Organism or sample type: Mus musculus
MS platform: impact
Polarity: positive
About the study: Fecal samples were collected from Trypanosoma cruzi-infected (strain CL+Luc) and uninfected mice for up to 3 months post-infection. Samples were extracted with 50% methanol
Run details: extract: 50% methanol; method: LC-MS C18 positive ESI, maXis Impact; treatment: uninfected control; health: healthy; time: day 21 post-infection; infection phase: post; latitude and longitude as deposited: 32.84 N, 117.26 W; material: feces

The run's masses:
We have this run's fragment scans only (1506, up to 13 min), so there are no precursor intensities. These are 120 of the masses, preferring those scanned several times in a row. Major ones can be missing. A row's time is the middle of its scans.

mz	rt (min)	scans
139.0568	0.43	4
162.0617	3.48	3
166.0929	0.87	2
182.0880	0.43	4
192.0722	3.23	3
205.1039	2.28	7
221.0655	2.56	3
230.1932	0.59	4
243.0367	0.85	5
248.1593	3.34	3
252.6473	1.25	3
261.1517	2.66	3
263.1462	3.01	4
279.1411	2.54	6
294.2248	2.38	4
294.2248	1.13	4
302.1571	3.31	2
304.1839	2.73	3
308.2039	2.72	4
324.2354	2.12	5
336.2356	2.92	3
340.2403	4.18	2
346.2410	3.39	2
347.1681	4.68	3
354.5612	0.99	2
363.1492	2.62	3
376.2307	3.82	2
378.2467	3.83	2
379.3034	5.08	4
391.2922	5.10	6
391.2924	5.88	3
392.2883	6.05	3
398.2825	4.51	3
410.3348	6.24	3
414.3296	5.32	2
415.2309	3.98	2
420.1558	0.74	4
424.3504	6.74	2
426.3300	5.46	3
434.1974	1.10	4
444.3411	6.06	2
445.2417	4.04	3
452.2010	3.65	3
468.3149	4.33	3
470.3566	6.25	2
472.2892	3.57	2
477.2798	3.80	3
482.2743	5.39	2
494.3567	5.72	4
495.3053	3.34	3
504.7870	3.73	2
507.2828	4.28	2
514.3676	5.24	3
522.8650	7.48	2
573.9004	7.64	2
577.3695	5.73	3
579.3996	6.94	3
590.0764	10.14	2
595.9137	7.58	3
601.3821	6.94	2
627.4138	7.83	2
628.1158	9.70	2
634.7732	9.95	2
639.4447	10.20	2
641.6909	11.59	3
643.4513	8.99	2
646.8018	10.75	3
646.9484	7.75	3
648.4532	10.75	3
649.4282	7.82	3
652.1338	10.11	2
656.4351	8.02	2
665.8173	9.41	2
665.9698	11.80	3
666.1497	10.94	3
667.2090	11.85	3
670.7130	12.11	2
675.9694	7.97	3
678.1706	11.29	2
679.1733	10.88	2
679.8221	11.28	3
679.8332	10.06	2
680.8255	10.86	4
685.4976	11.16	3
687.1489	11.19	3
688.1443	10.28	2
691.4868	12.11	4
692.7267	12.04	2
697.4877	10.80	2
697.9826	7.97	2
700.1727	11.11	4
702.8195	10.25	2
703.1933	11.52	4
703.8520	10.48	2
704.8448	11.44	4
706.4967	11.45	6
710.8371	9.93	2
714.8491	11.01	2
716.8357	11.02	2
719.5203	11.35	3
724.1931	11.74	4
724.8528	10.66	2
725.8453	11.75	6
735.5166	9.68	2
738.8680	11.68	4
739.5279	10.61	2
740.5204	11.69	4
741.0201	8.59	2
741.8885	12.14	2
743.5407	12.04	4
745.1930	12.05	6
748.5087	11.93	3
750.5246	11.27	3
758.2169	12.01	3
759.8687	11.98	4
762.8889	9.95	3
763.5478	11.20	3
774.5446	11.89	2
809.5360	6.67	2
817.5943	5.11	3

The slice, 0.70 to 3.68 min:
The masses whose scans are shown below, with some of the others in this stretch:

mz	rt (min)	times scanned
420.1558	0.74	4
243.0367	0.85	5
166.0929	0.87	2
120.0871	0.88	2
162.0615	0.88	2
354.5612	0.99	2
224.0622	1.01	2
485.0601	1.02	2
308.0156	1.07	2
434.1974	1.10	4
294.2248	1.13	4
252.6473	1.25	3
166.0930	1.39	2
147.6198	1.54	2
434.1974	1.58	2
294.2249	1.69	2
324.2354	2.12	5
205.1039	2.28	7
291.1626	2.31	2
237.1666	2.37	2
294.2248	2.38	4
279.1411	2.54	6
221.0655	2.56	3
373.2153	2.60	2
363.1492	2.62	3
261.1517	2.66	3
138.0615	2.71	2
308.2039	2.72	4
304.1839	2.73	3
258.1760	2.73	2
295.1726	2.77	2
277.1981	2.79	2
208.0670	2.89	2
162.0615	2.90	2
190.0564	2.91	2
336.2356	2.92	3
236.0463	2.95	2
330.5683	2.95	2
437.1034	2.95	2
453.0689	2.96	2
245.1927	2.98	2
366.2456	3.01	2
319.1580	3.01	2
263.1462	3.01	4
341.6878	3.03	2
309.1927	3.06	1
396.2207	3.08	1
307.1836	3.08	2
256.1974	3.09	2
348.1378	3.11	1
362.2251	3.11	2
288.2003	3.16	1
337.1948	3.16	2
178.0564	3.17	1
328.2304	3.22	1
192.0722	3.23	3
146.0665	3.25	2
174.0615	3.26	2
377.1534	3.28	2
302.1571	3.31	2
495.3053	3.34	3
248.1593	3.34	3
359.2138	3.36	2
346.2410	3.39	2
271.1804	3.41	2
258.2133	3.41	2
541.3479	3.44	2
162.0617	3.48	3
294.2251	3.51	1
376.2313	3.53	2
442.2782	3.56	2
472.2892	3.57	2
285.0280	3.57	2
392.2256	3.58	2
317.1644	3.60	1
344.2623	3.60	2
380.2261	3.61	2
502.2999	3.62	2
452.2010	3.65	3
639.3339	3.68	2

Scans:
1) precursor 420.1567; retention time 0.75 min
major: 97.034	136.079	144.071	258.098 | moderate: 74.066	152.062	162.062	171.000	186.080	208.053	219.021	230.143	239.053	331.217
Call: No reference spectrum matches. Candidate ion formulas, none certain: C21H24F2N3O2S+, score 0.10.

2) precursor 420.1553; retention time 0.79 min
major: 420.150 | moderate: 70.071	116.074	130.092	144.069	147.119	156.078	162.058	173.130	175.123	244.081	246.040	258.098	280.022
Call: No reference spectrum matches. Candidate ion formulas, none certain: C21H21F3N3O3+, score 0.90. Top candidate: [M+H]+ of C21H20F3N3O3. Under C21H21F3N3O3+: assigned product ions: 280.022 C13H5F3NO3+, 246.040 C10H7F3NO3+, 244.081 C11H12F2NO3+, 175.123 C11H15N2+, 173.130 C8H17N2O2+, 162.058 C6H9FNO3+.

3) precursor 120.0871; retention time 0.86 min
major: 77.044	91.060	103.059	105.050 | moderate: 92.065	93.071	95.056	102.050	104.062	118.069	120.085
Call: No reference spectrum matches. No confident formula. Mass differences fit NH3 to 103.059.

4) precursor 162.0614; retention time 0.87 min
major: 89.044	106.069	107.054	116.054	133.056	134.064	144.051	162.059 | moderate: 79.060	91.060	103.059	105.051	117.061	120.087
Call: C6H12NO2S+; most likely C6H11NO2S as [M+H]+. No structure assigned. Confidence 0.85.
Fragment ions: 103.059 = C5H11S+ loss of CHNO2; 106.069 = C4H12NS+ loss of C2O2; 107.054 = C4H11OS+ loss of C2HNO; 116.054 = C5H10NS+ loss of CH2O2; 134.064 = C5H12NOS+ loss of CO; 162.059 = C6H12NO2S+ precursor

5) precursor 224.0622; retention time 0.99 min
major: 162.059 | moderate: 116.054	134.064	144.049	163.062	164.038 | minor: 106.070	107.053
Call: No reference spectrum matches. No confident formula.

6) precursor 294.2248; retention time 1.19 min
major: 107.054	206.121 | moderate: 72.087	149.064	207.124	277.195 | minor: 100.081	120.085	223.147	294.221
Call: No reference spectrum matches. Candidate ion formulas, none certain: C13H32N3O2S+, score 0.31.

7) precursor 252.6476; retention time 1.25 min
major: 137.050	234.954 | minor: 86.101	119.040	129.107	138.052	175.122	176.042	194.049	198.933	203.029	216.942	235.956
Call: Likely inorganic or metal-containing ion. This scan alone may not settle the call. Confidence 0.73.

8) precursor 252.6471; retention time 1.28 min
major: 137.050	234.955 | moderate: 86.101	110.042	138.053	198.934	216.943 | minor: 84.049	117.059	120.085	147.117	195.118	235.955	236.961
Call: Likely inorganic or metal-containing ion. This scan alone may not settle the call. Confidence 0.73.

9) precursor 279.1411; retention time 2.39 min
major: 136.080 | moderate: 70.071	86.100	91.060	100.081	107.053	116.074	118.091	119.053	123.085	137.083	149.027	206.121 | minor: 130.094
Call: Best ion formula, uncertain: C19H19O2+. The call may need more than this one scan. Much of the strong signal is not assigned to this ion.

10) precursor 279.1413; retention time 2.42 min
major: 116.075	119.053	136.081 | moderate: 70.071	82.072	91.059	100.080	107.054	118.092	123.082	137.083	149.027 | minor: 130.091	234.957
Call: Best ion formula, uncertain: C19H19O2+. The call may need more than this one scan. Much of the strong signal is not assigned to this ion.

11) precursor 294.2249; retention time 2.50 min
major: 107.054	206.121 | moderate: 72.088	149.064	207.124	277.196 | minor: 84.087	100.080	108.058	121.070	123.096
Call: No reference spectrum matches. Candidate ion formulas, none certain: C13H32N3O2S+, score 0.28.

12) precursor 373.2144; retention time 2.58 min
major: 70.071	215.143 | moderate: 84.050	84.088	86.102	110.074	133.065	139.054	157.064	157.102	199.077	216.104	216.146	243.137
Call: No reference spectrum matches. No confident formula.

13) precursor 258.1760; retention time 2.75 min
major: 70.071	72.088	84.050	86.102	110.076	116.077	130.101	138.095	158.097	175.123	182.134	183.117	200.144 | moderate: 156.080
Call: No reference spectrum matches. No confident formula.

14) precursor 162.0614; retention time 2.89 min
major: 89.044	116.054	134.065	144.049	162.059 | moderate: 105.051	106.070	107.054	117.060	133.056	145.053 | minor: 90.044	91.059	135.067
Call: C6H12NO2S+; most likely C6H11NO2S as [M+H]+. No structure assigned. Confidence 0.83.
Fragment ions: 89.044 = C4H9S+ loss of C2H3NO2; 91.059 = C4H11S+ loss of C2HNO2; 106.070 = C4H12NS+ loss of C2O2; 107.054 = C4H11OS+ loss of C2HNO; 116.054 = C5H10NS+ loss of CH2O2; 134.065 = C5H12NOS+ loss of CO; 144.049 = C6H10NOS+ loss of H2O; 162.059 = C6H12NO2S+ precursor

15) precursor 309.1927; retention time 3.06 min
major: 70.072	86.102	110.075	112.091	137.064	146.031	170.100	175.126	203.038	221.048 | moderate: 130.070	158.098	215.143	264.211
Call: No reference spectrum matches. No confident formula. Fragments with one fitting formula: 158.098 C11H12N+.

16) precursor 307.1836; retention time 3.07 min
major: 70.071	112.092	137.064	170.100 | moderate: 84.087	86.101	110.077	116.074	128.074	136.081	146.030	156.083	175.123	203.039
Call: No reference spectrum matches. No confident formula.

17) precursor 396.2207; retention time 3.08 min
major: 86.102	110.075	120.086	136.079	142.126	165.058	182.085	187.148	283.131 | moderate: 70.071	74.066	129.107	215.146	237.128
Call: Best ion formula, uncertain: C24H30NO4+. This scan alone may not settle the call. Much of the strong signal is not assigned to this ion.

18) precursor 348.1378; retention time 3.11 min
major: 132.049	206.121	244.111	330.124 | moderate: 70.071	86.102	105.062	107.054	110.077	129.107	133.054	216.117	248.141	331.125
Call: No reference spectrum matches. No confident formula.

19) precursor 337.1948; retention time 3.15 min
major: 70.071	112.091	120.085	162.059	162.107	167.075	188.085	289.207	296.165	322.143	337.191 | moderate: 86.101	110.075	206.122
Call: Likely calcium adduct ion: CaC14H35NO3S+. Confidence 0.59.

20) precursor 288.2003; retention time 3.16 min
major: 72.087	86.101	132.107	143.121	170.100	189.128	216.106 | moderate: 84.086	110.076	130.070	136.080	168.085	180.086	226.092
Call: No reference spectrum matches. No confident formula.

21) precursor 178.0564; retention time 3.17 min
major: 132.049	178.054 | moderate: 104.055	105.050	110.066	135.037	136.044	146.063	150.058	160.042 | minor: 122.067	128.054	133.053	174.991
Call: Best ion formula, uncertain: C6H12NO3S+. Confidence 0.75.
Fragment ions: 104.055 = C4H10NS+ loss of C2H2O3; 132.049 = C5H10NOS+ loss of CH2O2; 136.044 = C4H10NO2S+ loss of C2H2O; 160.042 = C6H10NO2S+ loss of H2O; 178.054 = C6H12NO3S+ precursor

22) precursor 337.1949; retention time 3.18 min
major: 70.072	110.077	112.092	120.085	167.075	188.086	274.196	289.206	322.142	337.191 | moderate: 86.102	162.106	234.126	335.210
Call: Likely calcium adduct ion: CaC14H35NO3S+. Confidence 0.59.

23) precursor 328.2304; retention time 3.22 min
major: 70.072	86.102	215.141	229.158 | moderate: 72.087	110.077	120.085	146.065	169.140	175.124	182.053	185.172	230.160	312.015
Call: Best ion formula, uncertain: C21H30NO2+. The call may need more than this one scan. Much of the strong signal is not assigned to this ion.

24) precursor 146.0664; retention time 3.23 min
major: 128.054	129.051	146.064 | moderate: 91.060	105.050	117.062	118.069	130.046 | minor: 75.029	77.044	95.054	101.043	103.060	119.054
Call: C6H12NOS+; most likely C6H11NOS as [M+H]+. No structure assigned. Confidence 0.88.
Fragment ions: 91.060 = C4H11S+ loss of C2HNO; 118.069 = C5H12NS+ loss of CO; 128.054 = C6H10NS+ loss of H2O; 146.064 = C6H12NOS+ precursor

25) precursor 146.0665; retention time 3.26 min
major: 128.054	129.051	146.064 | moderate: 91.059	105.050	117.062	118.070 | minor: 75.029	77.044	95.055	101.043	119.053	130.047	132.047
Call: C6H12NOS+; most likely C6H11NOS as [M+H]+. No structure assigned. Confidence 0.88.
Fragment ions: 91.059 = C4H11S+ loss of C2HNO; 118.070 = C5H12NS+ loss of CO; 128.054 = C6H10NS+ loss of H2O; 146.064 = C6H12NOS+ precursor

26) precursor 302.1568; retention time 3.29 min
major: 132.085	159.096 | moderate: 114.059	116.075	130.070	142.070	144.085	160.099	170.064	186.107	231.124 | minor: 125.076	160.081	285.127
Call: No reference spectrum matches. Candidate ion formulas, none certain: C13H24N3O3S+, score 0.20.

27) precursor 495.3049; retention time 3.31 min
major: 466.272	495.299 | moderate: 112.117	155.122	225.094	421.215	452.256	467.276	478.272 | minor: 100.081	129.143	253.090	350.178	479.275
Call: C28H39N4O4+; most likely C28H38N4O4 as [M+H]+. No structure assigned. Confidence 0.77.
Fragment ions: 225.094 = C15H13O2+; 350.178 = C22H24NO3+; 421.215 = C25H29N2O4+ loss of C3H10N2; 452.256 = C26H34N3O4+ loss of C2H5N; 466.272 = C27H36N3O4+ loss of CH3N; 478.272 = C28H36N3O4+ loss of NH3; 495.299 = C28H39N4O4+ precursor
Candidates for C28H38N4O4 [M+H]+, with the chance of each: O=C1CC2NCCCNCCCCN(CCCN1)C(=O)CCc1ccc(O)c(c1)Oc1ccc2cc1 (in silico): 0.17; not listed: 0.83

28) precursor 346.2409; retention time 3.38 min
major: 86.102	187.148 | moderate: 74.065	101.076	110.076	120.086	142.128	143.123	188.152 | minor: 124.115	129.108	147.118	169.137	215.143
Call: Best ion formula, uncertain: C21H32NO3+. This scan alone may not settle the call. Confidence 0.63.
Fragment ions: 187.148 = C14H19+

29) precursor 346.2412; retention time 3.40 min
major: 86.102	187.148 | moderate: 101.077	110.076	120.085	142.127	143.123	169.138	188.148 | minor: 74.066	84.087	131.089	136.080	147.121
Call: Best ion formula, uncertain: C21H32NO3+. This scan alone may not settle the call. Confidence 0.51.
Fragment ions: 187.148 = C14H19+

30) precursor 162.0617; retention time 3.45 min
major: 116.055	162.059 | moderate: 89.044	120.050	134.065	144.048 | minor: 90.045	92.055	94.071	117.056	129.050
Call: C6H12NO2S+; most likely C6H11NO2S as [M+H]+. No structure assigned. Confidence 0.85.
Fragment ions: 116.055 = C5H10NS+ loss of CH2O2; 120.050 = C4H10NOS+ loss of C2H2O; 134.065 = C5H12NOS+ loss of CO; 144.048 = C6H10NOS+ loss of H2O; 162.059 = C6H12NO2S+ precursor

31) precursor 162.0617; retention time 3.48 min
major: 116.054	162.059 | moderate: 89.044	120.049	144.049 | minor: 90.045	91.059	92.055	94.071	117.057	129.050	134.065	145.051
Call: C6H12NO2S+; most likely C6H11NO2S as [M+H]+. No structure assigned. Confidence 0.85.
Fragment ions: 89.044 = C4H9S+ loss of C2H3NO2; 92.055 = C3H10NS+ loss of C3H2O2; 116.054 = C5H10NS+ loss of CH2O2; 120.049 = C4H10NOS+ loss of C2H2O; 134.065 = C5H12NOS+ loss of CO; 144.049 = C6H10NOS+ loss of H2O; 162.059 = C6H12NO2S+ precursor

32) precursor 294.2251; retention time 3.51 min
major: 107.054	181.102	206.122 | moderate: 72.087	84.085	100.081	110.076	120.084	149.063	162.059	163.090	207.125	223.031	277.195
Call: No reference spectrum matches. Candidate ion formulas, none certain: C13H32N3O2S+, score 0.26.

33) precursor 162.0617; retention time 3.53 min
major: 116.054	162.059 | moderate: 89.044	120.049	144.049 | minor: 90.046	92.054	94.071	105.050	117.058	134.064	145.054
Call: C6H12NO2S+; most likely C6H11NO2S as [M+H]+. No structure assigned. Confidence 0.85.
Fragment ions: 89.044 = C4H9S+ loss of C2H3NO2; 92.054 = C3H10NS+ loss of C3H2O2; 116.054 = C5H10NS+ loss of CH2O2; 120.049 = C4H10NOS+ loss of C2H2O; 134.064 = C5H12NOS+ loss of CO; 144.049 = C6H10NOS+ loss of H2O; 162.059 = C6H12NO2S+ precursor

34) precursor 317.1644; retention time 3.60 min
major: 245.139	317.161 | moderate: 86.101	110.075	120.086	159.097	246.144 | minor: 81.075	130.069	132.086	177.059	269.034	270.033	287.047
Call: Best ion formula, uncertain: C16H21N4O3+. This ion alone may not settle the call. Confidence 0.51.
Fragment ions: 245.139 = C13H17N4O+ loss of C3H4O2; 317.161 = C16H21N4O3+ precursor

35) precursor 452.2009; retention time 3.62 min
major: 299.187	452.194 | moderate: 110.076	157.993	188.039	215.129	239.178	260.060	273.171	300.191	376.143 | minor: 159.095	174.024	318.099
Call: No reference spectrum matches. Candidate ion formulas, none certain: C25H30N3O3S+, score 0.13.

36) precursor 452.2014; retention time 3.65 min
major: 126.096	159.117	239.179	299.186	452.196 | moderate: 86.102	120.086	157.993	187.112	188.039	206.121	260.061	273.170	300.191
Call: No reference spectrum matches. Candidate ion formulas, none certain: C25H30N3O3S+, score 0.20.

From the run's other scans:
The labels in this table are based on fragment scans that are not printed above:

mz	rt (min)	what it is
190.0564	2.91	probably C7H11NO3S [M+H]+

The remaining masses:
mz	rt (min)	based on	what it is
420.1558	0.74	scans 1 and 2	no label
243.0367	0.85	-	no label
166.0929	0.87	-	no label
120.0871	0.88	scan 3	no label
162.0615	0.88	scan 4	probably C6H11NO2S [M+H]+
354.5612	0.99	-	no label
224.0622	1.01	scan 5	no label
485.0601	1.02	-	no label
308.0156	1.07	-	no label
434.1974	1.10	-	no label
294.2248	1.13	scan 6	no label
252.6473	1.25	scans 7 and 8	probably an inorganic or metal-containing ion
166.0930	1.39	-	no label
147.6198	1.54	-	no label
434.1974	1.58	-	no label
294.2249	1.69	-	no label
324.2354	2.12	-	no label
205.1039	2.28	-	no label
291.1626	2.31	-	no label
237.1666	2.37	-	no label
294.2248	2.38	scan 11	no label
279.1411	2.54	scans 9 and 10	tentatively C19H19O2+ (the spectrum may be mixed)
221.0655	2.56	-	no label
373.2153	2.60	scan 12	no label
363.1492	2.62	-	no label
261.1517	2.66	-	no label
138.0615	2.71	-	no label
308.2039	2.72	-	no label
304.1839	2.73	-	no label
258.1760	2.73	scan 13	no label
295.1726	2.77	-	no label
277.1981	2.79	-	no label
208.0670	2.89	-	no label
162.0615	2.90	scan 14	probably C6H11NO2S [M+H]+
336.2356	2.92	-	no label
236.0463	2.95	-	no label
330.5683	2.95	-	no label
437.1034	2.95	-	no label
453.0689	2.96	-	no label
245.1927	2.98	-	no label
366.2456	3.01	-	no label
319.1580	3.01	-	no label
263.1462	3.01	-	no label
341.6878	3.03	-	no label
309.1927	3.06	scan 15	no label
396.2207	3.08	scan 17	tentatively C24H30NO4+ (the spectrum may be mixed)
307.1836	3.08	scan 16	no label
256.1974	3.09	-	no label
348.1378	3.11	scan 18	no label
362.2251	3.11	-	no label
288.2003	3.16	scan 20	no label
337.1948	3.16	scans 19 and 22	probably a calcium adduct ion
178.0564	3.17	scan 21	tentatively C6H12NO3S+
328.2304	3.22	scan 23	tentatively C21H30NO2+ (the spectrum may be mixed)
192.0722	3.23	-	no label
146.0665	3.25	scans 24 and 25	probably C6H11NOS [M+H]+
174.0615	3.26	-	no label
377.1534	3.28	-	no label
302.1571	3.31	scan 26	no label
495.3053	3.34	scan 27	probably C28H38N4O4 [M+H]+
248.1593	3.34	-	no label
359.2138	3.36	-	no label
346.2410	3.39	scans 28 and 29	tentatively C21H32NO3+
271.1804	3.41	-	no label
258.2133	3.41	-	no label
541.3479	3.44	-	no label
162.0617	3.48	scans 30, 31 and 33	probably C6H11NO2S [M+H]+
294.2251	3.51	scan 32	no label
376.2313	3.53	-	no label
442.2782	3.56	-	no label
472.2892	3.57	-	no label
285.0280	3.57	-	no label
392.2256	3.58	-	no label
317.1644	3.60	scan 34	tentatively C16H21N4O3+
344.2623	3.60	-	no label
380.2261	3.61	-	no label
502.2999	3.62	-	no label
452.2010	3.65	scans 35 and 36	no label
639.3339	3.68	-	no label